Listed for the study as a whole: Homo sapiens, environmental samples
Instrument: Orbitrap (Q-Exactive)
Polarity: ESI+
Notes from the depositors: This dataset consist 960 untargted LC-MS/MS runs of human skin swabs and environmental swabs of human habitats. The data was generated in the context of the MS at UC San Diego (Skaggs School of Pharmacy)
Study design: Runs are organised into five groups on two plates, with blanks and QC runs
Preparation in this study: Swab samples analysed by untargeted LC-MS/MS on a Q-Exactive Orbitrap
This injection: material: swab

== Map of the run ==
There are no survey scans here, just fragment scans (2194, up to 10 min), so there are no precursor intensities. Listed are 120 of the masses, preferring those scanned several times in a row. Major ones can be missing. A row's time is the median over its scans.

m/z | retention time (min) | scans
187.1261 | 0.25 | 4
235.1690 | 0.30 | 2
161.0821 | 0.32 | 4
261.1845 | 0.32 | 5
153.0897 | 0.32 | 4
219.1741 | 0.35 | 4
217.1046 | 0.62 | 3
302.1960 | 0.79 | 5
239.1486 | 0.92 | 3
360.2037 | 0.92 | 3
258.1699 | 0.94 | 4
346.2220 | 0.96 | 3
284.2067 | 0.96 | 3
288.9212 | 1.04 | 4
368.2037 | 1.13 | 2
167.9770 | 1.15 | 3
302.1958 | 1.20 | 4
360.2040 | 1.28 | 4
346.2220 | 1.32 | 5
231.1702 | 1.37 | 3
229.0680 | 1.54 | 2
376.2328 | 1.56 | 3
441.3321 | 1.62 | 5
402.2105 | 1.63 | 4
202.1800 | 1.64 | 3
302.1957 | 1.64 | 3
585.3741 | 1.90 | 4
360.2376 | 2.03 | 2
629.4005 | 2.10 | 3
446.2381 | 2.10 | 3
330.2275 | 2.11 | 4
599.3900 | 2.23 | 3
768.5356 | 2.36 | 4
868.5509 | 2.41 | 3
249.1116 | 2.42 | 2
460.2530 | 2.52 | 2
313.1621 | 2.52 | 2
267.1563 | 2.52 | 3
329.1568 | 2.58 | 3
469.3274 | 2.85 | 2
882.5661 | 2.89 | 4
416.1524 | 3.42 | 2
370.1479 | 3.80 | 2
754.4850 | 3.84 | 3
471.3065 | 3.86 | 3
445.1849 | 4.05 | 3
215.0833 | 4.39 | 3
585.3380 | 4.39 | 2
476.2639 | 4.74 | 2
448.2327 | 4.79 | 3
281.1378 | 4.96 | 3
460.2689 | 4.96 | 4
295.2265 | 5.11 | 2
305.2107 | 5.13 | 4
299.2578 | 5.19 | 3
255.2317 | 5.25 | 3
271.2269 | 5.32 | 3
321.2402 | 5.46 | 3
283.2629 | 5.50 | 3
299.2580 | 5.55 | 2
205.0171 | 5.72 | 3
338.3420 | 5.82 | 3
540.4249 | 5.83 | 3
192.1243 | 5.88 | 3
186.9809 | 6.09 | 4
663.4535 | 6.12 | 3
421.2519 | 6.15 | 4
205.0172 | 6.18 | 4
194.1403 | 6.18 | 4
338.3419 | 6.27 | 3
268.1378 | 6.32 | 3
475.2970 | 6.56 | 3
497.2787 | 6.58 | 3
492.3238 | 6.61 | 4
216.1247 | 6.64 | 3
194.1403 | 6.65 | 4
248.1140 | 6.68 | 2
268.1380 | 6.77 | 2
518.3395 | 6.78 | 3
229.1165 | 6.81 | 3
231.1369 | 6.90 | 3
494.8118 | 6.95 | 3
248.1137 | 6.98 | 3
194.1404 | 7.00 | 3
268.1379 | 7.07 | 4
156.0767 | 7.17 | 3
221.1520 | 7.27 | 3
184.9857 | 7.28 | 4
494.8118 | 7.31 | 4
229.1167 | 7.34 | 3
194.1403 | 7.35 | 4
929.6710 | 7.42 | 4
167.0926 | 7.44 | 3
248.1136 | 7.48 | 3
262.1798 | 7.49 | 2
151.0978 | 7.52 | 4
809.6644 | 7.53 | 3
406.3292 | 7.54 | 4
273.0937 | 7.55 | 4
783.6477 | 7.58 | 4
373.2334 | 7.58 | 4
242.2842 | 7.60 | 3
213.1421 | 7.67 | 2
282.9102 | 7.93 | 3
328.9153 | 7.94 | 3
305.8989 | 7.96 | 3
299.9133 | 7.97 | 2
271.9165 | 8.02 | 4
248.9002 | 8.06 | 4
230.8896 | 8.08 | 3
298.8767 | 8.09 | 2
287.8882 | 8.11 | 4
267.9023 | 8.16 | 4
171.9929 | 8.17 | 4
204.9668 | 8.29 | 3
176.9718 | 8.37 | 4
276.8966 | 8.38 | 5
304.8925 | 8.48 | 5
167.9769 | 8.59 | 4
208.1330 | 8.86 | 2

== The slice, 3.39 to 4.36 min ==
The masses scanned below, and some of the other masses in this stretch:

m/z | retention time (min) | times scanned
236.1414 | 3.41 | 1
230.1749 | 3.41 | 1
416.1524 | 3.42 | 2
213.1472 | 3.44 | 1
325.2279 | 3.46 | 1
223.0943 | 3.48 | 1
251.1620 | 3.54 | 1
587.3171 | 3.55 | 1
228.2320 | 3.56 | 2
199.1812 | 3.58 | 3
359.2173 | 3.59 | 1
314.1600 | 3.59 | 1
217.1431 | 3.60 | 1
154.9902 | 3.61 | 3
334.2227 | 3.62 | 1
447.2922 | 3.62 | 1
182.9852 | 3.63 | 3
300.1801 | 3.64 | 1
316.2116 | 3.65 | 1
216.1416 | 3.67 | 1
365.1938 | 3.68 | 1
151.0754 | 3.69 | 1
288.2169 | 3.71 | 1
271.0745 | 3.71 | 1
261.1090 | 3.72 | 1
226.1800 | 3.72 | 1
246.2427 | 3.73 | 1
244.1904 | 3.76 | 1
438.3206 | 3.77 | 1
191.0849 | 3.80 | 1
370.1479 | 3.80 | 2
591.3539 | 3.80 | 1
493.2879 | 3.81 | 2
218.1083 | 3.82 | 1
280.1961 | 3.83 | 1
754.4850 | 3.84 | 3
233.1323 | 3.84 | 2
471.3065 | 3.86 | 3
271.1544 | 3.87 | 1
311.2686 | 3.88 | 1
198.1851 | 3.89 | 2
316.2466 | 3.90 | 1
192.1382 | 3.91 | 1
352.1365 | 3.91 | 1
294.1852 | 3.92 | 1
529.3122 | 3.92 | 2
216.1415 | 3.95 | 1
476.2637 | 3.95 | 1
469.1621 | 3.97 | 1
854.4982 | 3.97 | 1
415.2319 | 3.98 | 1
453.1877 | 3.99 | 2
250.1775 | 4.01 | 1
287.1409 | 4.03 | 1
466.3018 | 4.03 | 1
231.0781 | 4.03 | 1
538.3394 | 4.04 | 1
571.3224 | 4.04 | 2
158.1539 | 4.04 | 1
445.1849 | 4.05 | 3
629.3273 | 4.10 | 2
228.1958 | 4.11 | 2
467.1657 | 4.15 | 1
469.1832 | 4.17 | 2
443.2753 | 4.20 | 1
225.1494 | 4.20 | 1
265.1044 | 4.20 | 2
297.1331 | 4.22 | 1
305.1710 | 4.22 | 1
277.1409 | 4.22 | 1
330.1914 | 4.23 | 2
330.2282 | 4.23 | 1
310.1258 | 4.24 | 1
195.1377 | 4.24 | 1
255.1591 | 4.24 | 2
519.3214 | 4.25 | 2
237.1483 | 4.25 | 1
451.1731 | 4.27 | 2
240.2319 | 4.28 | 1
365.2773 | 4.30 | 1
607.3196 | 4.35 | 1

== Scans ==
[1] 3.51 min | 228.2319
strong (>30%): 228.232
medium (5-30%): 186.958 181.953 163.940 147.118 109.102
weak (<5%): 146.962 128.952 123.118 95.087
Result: Composition C14H30NO+; not identified further. A better scan would help confirm this.

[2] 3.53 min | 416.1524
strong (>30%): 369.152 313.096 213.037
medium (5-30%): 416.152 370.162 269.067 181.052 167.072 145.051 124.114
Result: No confident formula. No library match.

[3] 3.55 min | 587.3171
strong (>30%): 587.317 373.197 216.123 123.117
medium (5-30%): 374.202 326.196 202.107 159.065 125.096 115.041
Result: Low-mass fragments fit 125.096 C8H13O+, 123.117 C9H15+. No confident formula. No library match.

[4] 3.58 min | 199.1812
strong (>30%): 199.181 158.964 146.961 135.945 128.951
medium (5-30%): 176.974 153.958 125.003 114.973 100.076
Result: Tentative composition C11H23N2O+. This spectrum alone may not be enough to confirm it. Some main peaks are unassigned, so the spectrum may be mixed.

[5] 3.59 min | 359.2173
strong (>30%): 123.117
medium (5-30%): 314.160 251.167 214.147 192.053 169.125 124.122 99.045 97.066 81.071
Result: Likely formula C17H27NO6 ([M+NH4]+, ion C17H31N2O6+).
Peak assignments:
- 97.066 = C6H9O+
- 99.045 = C5H7O2+
- 123.117 = C9H15+
- 192.053 = C9H8N2O3+•
- 214.147 = C14H18N2+•
- 314.160 = C15H24NO6+ (C2H7N lost)

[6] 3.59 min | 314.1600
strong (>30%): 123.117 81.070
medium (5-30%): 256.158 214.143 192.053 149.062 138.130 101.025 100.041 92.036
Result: Neutral losses: C6H8O6 to 138.130. Low-mass fragments fit 123.117 C9H15+, 81.070 C6H9+. Candidate ion formulas, none certain: C15H24NO6+, score 0.12. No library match.

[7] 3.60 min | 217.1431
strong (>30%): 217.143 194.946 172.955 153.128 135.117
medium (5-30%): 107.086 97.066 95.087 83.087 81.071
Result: Likely Undecanedioic acid, O=C(O)CCCCCCCCCC(=O)O (C11H20O4, [M+H]+). Likely class: Fatty Acyls.
Possible structures for C11H20O4 [M+H]+ (probability):
- Undecanedioic acid, O=C(O)CCCCCCCCCC(=O)O (86%)
- not listed (14%)
Peak assignments:
- 81.071 = C6H9+
- 95.087 = C7H11+
- 97.066 = C6H9O+
- 107.086 = C8H11+
- 135.117 = C10H15+
- 153.128 = C10H17O+ (CH2O2 + H2O lost)
- 217.143 = C11H21O4+ (precursor)

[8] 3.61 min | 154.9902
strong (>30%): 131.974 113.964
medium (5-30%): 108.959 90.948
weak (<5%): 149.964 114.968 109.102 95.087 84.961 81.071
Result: Probably not a sample metabolite as such: iron adduct ion, FeC4H7N2O+.

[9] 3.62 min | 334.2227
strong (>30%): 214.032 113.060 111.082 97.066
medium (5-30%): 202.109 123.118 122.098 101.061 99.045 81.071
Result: Tentative composition C16H32NO6+. A better scan would help confirm this.

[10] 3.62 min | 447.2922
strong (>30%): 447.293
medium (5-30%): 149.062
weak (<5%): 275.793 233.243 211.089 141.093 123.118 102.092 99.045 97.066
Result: Tentative composition C21H44NaO8+. Another ion of the same compound would help confirm this.

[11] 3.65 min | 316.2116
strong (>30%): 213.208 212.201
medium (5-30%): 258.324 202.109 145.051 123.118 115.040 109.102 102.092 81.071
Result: Tentative composition C16H30NO5+. A better scan would help confirm this.
Peak assignments:
- 81.071 = C6H9+
- 102.092 = C5H12NO+
- 109.102 = C8H13+
- 115.040 = C5H7O3+
- 123.118 = C9H15+
- 212.201 = C13H26NO+

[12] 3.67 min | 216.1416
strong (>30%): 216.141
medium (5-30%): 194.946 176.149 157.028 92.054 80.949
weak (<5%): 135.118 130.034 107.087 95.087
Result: No confident formula. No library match.

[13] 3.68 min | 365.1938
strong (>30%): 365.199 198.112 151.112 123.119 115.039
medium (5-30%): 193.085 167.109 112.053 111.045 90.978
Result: Tentative composition C18H30NaO6+. A better scan would help confirm this.

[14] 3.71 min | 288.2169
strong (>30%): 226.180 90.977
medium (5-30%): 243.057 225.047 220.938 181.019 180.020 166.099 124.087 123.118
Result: Tentative composition C15H30NO4+. Some main peaks are unassigned, so the spectrum may be mixed.

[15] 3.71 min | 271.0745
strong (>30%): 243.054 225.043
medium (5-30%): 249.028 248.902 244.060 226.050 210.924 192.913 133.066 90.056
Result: Likely siloxane background ion.

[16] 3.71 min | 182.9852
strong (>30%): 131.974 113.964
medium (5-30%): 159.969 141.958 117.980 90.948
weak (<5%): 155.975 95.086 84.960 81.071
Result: Likely inorganic or metal-containing ion.

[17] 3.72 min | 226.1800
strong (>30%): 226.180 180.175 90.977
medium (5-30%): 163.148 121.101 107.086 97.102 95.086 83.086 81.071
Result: Composition C13H24NO2+; not identified further.
Peak assignments:
- 81.071 = C6H9+
- 83.086 = C6H11+
- 95.086 = C7H11+
- 97.102 = C7H13+
- 107.086 = C8H11+
- 121.101 = C9H13+
- 163.148 = C12H19+ (CH5NO2 lost)
- 180.175 = C12H22N+ (CH2O2 lost)
- 226.180 = C13H24NO2+ (precursor)

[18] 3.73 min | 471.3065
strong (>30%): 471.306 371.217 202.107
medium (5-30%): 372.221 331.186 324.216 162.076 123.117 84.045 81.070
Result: Tentative composition C24H43N2O7+.
Peak assignments:
- 81.070 = C6H9+
- 84.045 = C4H6NO+
- 123.117 = C9H15+
- 162.076 = C6H12NO4+
- 202.107 = C9H16NO4+
- 324.216 = C18H30NO4+
- 331.186 = C15H27N2O6+
- 371.217 = C18H31N2O6+
- 471.306 = C24H43N2O7+ (precursor)

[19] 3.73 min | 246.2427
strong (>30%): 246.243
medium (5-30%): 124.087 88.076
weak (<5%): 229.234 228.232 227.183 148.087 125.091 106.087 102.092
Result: Composition C14H32NO2+; not identified further.

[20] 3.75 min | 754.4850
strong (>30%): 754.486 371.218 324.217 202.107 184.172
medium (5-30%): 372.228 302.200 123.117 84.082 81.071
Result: Low-mass fragments fit 123.117 C9H15+. No confident formula. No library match.

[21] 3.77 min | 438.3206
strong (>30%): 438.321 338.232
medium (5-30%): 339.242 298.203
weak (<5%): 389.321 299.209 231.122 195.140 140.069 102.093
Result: Tentative composition C25H44NO5+. Another ion of the same compound would help confirm this.
Peak assignments:
- 298.203 = C16H28NO4+
- 338.232 = C19H32NO4+
- 339.242 = C19H33NO4+•
- 438.321 = C25H44NO5+ (precursor)

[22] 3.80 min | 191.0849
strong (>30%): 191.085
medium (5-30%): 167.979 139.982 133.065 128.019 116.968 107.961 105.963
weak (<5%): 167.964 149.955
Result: Tentative composition C15H11+. May be an in-source fragment.

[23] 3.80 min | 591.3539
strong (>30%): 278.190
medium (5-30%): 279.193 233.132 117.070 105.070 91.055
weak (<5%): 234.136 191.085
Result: Low-mass fragments fit 117.070 C9H9+, 105.070 C8H9+, 91.055 C7H7+. No confident formula. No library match.

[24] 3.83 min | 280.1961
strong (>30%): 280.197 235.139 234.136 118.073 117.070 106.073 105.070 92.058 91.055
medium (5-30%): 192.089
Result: No confident formula. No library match.

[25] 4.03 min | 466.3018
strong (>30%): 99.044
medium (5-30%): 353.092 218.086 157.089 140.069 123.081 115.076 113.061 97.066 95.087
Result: Likely formula C22H40O9 ([M+NH4]+, ion C22H44NO9+). A better scan would help confirm this.
Peak assignments:
- 97.066 = C6H9O+
- 99.044 = C5H7O2+
- 113.061 = C6H9O2+
- 115.076 = C6H11O2+
- 123.081 = C8H11O+
- 157.089 = C11H11N+•

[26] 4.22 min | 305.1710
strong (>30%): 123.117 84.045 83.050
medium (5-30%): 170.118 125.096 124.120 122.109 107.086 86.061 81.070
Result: Low-mass fragments fit 125.096 C8H13O+, 123.117 C9H15+, 107.086 C8H11+, 86.061 C4H8NO+, 84.045 C4H6NO+, 83.050 C5H7O+, 81.070 C6H9+. Possible markers: 84.045 (glutamate or glutamine fragment). Candidate ion formulas, none certain: C13H25N2O6+, score 0.35. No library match.

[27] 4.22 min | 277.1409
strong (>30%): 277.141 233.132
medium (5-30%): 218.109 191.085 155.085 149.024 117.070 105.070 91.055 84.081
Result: Low-mass fragments fit 105.070 C8H9+, 91.055 C7H7+, 84.081 C5H10N+. Possible markers: 91.055 (benzyl or tropylium), 84.081 (lysine or pipecolate immonium). No confident formula. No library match.

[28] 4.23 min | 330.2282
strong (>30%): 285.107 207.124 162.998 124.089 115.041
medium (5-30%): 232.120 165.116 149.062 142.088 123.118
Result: Tentative composition C17H32NO5+. A better scan would help confirm this. Some main peaks are unassigned, so the spectrum may be mixed.

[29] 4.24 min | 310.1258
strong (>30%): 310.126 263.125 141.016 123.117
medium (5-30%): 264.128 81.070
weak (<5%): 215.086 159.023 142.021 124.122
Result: Tentative composition C13H21NNaO6+.
Peak assignments:
- 81.070 = C6H9+
- 123.117 = C9H15+
- 141.016 = C4H6NaO4+
- 310.126 = C13H21NNaO6+ (precursor)

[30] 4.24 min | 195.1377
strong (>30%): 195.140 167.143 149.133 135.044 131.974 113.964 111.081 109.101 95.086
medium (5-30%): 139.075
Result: Likely formula C12H18O2 ([M+H]+, ion C12H19O2+).
Peak assignments:
- 95.086 = C7H11+
- 109.101 = C8H13+ (C4H6O2 lost)
- 111.081 = C7H11O+ (C5H8O lost)
- 139.075 = C8H11O2+ (C4H8 lost)
- 149.133 = C11H17+ (CH2O2 lost)
- 167.143 = C11H19O+ (CO lost)
- 195.140 = C12H19O2+ (precursor)

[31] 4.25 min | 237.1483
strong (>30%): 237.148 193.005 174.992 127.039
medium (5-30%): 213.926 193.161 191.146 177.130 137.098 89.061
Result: Likely formula C14H20O3 ([M+H]+, ion C14H21O3+).

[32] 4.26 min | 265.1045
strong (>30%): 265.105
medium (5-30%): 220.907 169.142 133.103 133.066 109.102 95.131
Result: Tentative composition C12H18NaO5+. A better scan would help confirm this.

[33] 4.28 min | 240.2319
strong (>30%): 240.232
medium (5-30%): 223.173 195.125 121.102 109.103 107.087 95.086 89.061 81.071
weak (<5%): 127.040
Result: Composition C15H30NO+; not identified further. A better scan would help confirm this.

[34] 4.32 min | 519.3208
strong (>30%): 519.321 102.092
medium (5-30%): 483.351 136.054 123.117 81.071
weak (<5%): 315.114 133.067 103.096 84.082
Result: Low-mass fragments fit 123.117 C9H15+, 102.092 C5H12NO+. No confident formula. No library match.

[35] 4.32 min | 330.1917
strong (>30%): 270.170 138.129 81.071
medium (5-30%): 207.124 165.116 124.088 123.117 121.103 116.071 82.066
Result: Tentative composition C16H28NO6+. Another ion of the same compound would help confirm this.

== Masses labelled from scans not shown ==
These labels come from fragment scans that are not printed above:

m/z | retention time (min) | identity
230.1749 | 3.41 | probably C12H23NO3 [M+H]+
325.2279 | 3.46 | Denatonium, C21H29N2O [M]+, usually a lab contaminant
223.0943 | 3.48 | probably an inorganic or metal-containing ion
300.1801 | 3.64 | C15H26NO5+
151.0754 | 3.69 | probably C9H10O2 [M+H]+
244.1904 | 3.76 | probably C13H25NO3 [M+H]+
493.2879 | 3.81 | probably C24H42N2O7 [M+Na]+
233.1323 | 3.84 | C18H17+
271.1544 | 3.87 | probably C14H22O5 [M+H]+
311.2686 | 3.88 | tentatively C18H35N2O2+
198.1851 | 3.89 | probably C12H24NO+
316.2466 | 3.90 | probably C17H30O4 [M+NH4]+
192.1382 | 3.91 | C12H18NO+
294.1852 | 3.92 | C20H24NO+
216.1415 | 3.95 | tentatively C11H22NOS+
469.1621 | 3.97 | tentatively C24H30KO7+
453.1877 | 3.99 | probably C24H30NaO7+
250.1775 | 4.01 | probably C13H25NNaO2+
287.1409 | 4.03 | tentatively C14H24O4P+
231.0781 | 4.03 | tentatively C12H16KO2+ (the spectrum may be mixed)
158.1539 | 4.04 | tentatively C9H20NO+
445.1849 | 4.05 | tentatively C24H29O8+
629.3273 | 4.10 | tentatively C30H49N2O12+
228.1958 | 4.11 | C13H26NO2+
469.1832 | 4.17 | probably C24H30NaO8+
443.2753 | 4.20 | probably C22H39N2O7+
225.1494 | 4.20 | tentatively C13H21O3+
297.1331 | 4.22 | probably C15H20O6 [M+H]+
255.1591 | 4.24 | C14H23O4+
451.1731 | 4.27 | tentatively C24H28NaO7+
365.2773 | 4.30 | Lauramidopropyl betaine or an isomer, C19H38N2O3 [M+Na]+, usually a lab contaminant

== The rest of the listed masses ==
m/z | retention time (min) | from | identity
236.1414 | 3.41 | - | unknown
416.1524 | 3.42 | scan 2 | unknown
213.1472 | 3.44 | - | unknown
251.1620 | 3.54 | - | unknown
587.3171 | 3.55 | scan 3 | unknown
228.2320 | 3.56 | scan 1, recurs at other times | probably C14H30NO+ (perhaps background, or a peak's tail)
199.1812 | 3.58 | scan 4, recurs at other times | tentatively C11H23N2O+ (the spectrum may be mixed) (perhaps background, or a peak's tail)
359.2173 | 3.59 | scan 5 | probably C17H27NO6 [M+NH4]+
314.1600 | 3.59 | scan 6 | unknown
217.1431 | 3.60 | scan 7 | likely Undecanedioic acid, C11H20O4 [M+H]+
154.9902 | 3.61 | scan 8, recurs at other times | probably an iron adduct ion (perhaps background, or a peak's tail)
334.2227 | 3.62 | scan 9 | tentatively C16H32NO6+
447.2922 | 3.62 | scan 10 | tentatively C21H44NaO8+
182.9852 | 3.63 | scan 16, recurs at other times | probably an inorganic or metal-containing ion (perhaps background, or a peak's tail)
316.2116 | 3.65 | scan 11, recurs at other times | tentatively C16H30NO5+ (perhaps background, or a peak's tail)
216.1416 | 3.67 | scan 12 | unknown
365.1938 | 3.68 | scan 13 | tentatively C18H30NaO6+
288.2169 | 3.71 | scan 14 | tentatively C15H30NO4+ (the spectrum may be mixed)
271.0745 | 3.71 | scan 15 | probably a siloxane background ion
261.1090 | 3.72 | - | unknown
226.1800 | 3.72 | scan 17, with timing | probably [M+H-H2O]+ of the molecule that gives 244.1904 (C13H25NO3)
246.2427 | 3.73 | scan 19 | probably C14H32NO2+
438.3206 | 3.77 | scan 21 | tentatively C25H44NO5+
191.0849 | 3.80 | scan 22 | tentatively C15H11+
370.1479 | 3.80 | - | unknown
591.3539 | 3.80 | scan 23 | unknown
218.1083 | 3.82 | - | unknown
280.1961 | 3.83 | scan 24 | unknown
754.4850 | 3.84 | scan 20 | unknown
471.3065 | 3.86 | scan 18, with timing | probably [M+H]+ of the molecule that gives 493.2879 (C24H42N2O7)
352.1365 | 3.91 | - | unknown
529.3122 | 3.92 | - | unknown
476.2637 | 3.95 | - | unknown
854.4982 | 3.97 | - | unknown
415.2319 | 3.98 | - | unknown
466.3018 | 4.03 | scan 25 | probably C22H40O9 [M+NH4]+
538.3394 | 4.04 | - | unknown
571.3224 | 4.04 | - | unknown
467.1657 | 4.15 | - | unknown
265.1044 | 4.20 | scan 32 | tentatively C12H18NaO5+
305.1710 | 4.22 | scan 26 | unknown
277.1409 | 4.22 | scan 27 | unknown
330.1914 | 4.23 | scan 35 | tentatively C16H28NO6+
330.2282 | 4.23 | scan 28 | tentatively C17H32NO5+ (the spectrum may be mixed)
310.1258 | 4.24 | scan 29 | tentatively C13H21NNaO6+
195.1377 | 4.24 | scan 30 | probably C12H18O2 [M+H]+
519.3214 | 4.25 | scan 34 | unknown
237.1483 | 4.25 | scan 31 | probably C14H20O3 [M+H]+
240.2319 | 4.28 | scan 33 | probably C15H30NO+
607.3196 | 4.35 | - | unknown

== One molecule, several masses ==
- At 3.76 min, 2 masses probably come from one molecule, C13H25NO3: 244.1904 [M+H]+ and 226.1800 [M+H-H2O]+.
- At 3.81 min, 2 masses probably come from one molecule, C24H42N2O7: 493.2879 [M+Na]+ and 471.3065 [M+H]+.